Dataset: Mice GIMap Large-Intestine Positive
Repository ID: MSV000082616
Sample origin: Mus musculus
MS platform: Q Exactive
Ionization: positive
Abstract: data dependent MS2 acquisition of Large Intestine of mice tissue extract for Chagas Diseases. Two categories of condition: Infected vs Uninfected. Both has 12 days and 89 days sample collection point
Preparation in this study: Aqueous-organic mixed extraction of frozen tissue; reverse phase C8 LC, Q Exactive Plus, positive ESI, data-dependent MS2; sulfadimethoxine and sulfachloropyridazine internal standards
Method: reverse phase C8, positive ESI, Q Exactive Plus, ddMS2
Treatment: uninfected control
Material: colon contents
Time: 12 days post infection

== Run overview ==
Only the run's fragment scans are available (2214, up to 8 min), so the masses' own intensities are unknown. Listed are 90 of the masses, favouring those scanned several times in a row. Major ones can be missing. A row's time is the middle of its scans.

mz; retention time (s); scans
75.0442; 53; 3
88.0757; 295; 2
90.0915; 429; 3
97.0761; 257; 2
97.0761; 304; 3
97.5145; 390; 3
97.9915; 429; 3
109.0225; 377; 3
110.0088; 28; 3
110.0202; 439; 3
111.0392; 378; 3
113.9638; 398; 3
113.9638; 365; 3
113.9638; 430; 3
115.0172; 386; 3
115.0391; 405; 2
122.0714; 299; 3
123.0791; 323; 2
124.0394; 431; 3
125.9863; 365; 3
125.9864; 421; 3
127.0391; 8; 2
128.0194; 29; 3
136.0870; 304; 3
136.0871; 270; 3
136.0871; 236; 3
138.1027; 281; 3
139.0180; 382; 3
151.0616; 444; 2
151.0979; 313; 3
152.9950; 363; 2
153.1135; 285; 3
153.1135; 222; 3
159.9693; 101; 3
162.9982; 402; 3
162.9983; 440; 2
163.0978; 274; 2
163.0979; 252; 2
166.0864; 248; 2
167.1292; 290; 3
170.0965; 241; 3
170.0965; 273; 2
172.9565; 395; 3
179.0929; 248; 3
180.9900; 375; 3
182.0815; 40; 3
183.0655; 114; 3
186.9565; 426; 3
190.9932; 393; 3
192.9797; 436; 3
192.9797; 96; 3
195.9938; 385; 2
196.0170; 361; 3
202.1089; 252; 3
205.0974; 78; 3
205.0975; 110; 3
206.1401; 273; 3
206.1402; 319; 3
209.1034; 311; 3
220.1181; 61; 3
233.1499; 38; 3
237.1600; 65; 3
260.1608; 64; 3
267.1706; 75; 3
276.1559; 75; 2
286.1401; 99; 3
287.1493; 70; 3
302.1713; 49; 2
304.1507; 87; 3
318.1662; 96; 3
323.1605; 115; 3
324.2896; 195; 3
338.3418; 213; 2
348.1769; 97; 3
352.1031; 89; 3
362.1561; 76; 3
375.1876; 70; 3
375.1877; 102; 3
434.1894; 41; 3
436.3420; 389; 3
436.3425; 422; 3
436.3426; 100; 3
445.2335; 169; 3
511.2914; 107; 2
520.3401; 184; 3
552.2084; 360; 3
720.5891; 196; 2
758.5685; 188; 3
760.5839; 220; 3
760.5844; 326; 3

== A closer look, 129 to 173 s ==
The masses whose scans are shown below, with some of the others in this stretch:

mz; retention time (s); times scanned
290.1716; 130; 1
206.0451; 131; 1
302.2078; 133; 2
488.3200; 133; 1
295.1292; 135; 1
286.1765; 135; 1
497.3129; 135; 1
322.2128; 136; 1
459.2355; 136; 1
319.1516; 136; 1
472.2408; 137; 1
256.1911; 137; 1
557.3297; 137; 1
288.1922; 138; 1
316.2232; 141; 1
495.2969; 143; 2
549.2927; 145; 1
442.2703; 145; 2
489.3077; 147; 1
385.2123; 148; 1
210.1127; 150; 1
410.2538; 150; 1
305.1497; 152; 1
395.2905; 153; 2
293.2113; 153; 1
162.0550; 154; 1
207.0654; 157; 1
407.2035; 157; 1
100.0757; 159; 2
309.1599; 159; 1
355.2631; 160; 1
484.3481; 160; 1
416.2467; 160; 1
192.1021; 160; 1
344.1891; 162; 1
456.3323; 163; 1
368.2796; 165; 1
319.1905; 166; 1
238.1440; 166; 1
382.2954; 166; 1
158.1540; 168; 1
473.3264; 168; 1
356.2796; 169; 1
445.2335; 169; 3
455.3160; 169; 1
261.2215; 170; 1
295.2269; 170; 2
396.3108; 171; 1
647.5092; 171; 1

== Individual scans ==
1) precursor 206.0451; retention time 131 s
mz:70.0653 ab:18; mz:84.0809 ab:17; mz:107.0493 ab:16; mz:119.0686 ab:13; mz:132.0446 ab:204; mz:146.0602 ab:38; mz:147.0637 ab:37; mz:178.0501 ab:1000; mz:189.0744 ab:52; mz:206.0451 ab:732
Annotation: [M+H]+ of C10H7NO4, probably xanthurenic acid, O=C(O)c1cc(O)c2cccc(O)c2n1. Estimated probability 0.71.
Candidates for C10H7NO4 [M+H]+, with the chance of each:
  0.71 xanthurenic acid, O=C(O)c1cc(O)c2cccc(O)c2n1
  0.04 6-hydroxykynurenic acid, O=C(O)c1cc(=O)c2cc(O)ccc2[nH]1
  0.25 something else

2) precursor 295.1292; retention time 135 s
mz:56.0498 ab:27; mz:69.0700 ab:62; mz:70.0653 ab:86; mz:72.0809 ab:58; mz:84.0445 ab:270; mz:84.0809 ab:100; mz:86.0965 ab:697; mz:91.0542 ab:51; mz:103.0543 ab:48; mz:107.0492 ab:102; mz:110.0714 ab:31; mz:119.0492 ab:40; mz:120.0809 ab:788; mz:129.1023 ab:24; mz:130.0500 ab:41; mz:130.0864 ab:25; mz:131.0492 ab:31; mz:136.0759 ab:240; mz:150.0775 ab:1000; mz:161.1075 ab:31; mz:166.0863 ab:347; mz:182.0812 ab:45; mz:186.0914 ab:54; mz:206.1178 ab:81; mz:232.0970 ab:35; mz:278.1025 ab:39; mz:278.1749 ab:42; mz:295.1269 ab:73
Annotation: [M+H]+ of C14H18N2O5, probably Glutamylphenylalanine, NC(CCC(=O)NC(Cc1ccccc1)C(=O)O)C(=O)O. Estimated probability 0.74.
Candidates for C14H18N2O5 [M+H]+, with the chance of each:
  0.74 Glutamylphenylalanine, NC(CCC(=O)NC(Cc1ccccc1)C(=O)O)C(=O)O
  0.26 something else

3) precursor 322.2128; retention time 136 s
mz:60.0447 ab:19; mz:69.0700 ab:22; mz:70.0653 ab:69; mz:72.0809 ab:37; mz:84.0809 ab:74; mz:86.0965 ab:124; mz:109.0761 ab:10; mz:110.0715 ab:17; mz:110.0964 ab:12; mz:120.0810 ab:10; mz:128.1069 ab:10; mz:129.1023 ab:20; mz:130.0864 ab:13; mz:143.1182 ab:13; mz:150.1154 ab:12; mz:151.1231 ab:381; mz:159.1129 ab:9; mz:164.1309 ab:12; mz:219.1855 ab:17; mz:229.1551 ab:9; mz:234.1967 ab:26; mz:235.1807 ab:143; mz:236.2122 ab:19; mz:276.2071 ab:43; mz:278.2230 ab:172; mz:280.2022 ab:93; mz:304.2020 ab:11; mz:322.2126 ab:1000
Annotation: Ion formula probably C17H28N3O3+. Estimated probability 0.77.
Candidates for C17H27N3O3 [M+H]+, with the chance of each:
  0.16 CC(=O)NC(CCCCNCCCCc1cccnc1)C(=O)O (in silico)
  0.84 something else

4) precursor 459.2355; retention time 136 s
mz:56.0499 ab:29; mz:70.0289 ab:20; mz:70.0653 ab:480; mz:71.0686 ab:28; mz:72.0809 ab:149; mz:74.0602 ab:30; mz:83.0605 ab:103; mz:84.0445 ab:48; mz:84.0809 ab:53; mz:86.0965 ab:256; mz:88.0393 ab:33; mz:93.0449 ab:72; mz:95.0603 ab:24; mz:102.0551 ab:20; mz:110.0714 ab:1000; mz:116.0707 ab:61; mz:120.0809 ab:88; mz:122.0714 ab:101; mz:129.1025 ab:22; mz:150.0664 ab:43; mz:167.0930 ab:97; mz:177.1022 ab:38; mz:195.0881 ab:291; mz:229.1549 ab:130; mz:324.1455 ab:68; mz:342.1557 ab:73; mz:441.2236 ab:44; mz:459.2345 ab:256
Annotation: Likely formula C22H30N6O5 ([M+H]+, ion C22H31N6O5+). Estimated probability 0.94. Likely class: Polypeptides.
Candidates for C22H30N6O5 [M+H]+, with the chance of each:
  0.19 CC(C)C(NC(=O)C(Cc1ccccc1)NC(=O)CNC(=O)C(N)Cc1cnc[nH]1)C(=O)O (in silico)
  0.81 something else

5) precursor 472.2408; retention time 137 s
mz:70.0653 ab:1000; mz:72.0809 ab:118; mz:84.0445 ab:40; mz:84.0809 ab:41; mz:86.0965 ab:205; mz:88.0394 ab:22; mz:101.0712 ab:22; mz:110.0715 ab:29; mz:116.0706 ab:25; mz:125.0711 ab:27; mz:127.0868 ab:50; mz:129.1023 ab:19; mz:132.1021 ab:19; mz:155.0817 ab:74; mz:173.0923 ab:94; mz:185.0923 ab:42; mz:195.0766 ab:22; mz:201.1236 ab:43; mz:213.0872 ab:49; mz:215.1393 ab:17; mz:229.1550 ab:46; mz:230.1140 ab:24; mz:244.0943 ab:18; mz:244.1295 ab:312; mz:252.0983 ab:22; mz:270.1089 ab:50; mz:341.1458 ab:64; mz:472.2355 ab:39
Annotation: Likely formula C20H33N5O8 ([M+H]+, ion C20H34N5O8+). Estimated probability 0.92.

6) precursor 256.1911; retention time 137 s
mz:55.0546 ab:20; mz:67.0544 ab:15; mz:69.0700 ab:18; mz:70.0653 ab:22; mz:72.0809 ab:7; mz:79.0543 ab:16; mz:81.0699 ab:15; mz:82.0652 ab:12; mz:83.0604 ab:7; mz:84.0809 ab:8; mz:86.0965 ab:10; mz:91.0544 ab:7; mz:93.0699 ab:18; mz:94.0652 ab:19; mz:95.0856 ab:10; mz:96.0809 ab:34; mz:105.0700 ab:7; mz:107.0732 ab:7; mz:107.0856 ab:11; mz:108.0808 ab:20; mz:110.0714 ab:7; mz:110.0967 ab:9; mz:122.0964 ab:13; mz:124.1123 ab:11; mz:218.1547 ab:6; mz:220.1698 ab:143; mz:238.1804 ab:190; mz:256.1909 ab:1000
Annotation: Ion formula C14H26NO3+; adduct and structure open. Estimated probability 1.00.

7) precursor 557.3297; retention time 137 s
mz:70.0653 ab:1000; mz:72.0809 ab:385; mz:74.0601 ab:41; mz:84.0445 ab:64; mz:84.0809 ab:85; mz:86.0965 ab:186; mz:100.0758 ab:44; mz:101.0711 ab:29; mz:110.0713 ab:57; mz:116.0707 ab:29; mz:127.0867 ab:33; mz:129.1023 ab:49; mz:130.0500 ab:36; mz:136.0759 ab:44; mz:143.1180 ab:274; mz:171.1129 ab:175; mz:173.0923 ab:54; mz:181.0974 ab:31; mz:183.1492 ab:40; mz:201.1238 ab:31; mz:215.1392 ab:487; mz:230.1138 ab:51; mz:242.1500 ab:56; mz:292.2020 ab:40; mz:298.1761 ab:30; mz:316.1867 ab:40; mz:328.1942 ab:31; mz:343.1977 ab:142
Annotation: Likely formula C25H44N6O8 ([M+H]+, ion C25H45N6O8+). Estimated probability 0.99.

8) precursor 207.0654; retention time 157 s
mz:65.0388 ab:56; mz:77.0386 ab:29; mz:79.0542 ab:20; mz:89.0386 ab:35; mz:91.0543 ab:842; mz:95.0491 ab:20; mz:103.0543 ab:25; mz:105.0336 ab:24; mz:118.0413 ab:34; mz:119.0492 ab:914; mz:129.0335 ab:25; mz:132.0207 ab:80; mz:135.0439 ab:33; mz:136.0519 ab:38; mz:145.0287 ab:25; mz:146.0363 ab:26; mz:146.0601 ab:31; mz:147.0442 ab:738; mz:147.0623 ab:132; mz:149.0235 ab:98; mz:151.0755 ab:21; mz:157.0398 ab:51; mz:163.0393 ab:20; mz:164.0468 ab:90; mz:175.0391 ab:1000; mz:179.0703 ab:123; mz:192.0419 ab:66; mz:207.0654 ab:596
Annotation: Ion formula C11H11O4+; adduct and structure open. Estimated probability 1.00. Likely class: Cinnamic acids and derivatives. May be an in-source fragment.

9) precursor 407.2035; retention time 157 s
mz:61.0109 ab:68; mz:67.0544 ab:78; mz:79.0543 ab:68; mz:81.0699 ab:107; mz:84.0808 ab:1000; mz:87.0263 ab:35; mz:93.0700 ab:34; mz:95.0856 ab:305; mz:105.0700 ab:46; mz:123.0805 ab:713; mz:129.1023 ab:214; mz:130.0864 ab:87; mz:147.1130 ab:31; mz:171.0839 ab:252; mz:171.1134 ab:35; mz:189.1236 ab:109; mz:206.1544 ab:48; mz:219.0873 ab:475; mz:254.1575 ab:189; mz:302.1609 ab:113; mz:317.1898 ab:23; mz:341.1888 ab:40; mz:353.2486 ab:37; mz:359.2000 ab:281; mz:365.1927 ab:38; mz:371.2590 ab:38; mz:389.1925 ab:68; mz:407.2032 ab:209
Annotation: Likely formula C18H34N2O4S2 ([M+H]+, ion C18H35N2O4S2+). Estimated probability 0.93.
Candidates for C18H34N2O4S2 [M+H]+, with the chance of each:
  0.12 CSCCC(CCCCC(=O)NCCCCC(NC(C)=O)C(=O)O)SC (in silico)
  0.88 something else

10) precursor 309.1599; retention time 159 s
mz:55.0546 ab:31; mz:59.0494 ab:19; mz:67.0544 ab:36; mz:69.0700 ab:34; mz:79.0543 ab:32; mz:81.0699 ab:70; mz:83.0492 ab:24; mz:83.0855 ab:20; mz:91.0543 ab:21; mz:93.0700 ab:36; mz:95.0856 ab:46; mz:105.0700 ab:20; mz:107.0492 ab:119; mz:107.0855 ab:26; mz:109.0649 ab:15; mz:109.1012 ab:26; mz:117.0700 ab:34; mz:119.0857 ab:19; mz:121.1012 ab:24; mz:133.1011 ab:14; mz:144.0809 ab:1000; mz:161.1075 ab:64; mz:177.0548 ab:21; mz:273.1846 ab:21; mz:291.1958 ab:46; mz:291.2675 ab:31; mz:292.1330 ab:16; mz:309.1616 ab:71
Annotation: Likely formula C19H20N2O2 ([M+H]+, ion C19H21N2O2+). Estimated probability 0.93.
Candidates for C19H20N2O2 [M+H]+, with the chance of each:
  0.17 3-(4-hydroxyphenyl)-N-[2-(1H-indol-3-yl)ethyl]propanamide, O=C(CCc1ccc(O)cc1)NCCc1c[nH]c2ccccc12 (in silico)
  0.83 something else

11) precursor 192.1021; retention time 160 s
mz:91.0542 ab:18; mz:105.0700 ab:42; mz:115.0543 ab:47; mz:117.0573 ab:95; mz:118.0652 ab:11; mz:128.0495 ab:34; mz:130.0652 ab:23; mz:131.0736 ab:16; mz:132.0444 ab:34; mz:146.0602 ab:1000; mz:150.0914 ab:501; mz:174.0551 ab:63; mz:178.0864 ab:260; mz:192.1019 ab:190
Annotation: Ion formula C11H14NO2+; adduct and structure open. Estimated probability 0.93.

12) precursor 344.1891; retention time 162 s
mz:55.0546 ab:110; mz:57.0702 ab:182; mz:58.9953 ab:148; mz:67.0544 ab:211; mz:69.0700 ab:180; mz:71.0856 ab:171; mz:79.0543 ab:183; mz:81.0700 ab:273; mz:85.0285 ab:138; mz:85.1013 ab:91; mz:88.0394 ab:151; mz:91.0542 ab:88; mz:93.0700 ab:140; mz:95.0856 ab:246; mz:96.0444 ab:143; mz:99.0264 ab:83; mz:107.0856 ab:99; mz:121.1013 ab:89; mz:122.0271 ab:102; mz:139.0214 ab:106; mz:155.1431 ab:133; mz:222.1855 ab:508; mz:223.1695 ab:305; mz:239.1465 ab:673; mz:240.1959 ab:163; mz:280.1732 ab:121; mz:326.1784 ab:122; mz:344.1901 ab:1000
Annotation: Ion formula probably C17H30NO4S+. Estimated probability 0.69.

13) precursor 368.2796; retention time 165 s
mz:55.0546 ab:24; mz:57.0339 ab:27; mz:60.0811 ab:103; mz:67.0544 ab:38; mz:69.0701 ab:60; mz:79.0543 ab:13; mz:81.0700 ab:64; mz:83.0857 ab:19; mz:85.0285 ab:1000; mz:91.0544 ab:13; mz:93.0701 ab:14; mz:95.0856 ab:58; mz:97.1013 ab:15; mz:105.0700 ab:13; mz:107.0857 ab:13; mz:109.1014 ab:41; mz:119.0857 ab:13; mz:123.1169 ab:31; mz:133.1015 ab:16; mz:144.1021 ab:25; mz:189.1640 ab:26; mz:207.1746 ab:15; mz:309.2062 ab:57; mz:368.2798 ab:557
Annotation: Level 3: CAR 14:2 | C21H37NO4 | [M+H]+. Double-bond position and branching are not determined.

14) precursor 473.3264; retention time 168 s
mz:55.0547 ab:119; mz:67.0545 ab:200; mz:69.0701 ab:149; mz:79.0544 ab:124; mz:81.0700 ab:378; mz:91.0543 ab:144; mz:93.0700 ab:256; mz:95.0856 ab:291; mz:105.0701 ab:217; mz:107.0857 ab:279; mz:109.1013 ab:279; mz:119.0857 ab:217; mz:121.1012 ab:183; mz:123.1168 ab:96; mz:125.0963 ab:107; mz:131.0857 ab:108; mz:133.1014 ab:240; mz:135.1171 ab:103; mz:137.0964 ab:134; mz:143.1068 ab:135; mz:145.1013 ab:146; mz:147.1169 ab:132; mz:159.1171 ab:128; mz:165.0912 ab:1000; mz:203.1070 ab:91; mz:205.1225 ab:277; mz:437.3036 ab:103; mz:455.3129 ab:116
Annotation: Ion formula C29H45O5+; adduct and structure open. Estimated probability 1.00.
Candidates for C29H44O5 [M+H]+, with the chance of each:
  0.05 COc1cc(C)c(OC)c(CC=C(C)CC(O)C=C(C)CCCC(C)C(=O)CC2OC2(C)C)c1
  0.04 COc1cc(C)c(OC)c(CC=C(C)CC(=O)C=C(C)CCCC(C)C(=O)CCC(C)(C)O)c1
  0.04 COc1cc(C)c(OC)c(CC=C(C)CC(O)C=C(C)CCC=C(C)C2CC(O)C(C)(C)O2)c1
  0.03 COc1cc(C)c(OC)c(CC=C(C)CC(=O)CC2(C)CCCC2(C)C(=O)CCC(C)(C)O)c1
  0.03 COc1cc(C)c(OC)c(CC=C(C)CC(=O)C=C(C)CCC=C(C)CCC(O)C(C)(C)O)c1
  0.81 something else

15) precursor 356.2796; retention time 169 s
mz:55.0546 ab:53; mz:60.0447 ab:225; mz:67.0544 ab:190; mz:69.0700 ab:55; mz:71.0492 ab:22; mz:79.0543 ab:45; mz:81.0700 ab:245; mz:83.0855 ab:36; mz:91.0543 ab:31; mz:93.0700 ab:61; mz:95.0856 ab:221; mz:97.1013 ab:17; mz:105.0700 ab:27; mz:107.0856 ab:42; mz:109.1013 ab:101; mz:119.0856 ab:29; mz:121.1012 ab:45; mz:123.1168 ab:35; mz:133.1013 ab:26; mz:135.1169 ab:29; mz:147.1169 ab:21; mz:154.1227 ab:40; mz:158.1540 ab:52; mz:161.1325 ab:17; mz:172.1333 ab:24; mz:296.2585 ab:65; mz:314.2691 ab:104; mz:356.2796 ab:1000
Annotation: Ion formula C20H38NO4+; adduct and structure open. Estimated probability 1.00.

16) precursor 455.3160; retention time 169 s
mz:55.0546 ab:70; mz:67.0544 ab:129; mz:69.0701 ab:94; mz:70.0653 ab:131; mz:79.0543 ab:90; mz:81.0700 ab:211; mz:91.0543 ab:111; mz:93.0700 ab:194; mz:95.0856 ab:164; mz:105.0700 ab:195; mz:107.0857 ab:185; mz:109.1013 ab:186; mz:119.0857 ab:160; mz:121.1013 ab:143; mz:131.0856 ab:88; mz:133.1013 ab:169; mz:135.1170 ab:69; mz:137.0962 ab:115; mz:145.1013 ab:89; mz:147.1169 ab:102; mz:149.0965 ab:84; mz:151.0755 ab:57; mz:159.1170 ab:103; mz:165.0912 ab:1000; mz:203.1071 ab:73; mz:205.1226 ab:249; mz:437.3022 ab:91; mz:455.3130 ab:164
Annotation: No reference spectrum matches. No formula scored well. Fragments with one fitting formula: 109.1013 C8H13+, 107.0857 C8H11+, 105.0700 C8H9+, 93.0700 C7H9+, 81.0700 C6H9+.

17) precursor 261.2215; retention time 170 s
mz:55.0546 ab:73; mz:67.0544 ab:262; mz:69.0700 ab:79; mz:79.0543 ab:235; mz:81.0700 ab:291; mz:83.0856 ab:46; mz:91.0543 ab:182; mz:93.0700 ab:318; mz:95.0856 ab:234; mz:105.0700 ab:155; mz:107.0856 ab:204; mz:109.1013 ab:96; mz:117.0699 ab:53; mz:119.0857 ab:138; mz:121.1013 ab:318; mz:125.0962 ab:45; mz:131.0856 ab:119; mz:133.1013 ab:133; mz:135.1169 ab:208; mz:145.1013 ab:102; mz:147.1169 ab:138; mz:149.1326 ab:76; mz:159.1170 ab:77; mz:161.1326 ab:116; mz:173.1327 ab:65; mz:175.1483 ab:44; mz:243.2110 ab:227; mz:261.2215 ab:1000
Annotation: Ion formula C18H29O+; adduct and structure open. Estimated probability 1.00.

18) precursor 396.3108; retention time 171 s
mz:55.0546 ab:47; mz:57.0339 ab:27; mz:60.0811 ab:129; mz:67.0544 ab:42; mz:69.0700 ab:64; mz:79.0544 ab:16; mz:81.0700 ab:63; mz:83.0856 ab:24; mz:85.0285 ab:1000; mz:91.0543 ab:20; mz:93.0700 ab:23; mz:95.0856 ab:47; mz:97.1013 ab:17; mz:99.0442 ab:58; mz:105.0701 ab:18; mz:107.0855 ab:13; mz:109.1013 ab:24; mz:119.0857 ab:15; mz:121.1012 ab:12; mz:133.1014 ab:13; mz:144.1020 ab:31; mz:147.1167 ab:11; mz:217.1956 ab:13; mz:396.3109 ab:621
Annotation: acylcarnitine; CAR 16:2; C23H41NO4; [M+H]+. The chain is known only by its carbons and double bonds.

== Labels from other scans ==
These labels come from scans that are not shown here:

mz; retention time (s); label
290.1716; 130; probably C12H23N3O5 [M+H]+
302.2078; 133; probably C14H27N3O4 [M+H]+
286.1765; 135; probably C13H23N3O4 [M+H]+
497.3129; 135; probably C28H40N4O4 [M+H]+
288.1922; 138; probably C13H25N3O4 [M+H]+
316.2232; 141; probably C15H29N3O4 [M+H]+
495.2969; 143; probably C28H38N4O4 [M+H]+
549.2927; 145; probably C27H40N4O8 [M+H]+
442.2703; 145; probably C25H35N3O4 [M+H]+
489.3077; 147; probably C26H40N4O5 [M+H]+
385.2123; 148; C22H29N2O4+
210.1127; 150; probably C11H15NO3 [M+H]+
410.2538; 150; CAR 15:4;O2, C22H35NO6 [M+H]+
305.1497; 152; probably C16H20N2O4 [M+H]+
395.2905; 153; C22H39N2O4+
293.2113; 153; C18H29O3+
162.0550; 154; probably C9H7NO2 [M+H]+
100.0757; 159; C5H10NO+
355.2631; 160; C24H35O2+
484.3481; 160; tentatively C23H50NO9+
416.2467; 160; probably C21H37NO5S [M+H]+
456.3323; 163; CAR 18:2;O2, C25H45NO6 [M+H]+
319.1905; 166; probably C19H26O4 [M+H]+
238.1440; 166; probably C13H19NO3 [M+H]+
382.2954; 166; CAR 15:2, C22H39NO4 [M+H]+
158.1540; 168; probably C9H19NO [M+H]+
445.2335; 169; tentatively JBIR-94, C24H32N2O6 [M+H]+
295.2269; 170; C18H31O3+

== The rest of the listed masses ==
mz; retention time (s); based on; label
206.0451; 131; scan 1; likely xanthurenic acid, C10H7NO4 [M+H]+
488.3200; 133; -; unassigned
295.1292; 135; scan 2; likely Glutamylphenylalanine, C14H18N2O5 [M+H]+
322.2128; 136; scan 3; tentatively C17H28N3O3+
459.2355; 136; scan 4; probably C22H30N6O5 [M+H]+
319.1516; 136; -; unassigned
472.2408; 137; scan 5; probably C20H33N5O8 [M+H]+
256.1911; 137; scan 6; C14H26NO3+
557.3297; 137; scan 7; probably C25H44N6O8 [M+H]+
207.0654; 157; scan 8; C11H11O4+
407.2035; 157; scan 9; probably C18H34N2O4S2 [M+H]+
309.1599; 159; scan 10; probably C19H20N2O2 [M+H]+
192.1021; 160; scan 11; C11H14NO2+
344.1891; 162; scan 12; tentatively C17H30NO4S+
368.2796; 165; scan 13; CAR 14:2, C21H37NO4 [M+H]+
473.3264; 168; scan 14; C29H45O5+
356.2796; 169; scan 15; C20H38NO4+
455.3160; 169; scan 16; unassigned
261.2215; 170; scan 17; C18H29O+
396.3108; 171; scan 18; CAR 16:2, C23H41NO4 [M+H]+
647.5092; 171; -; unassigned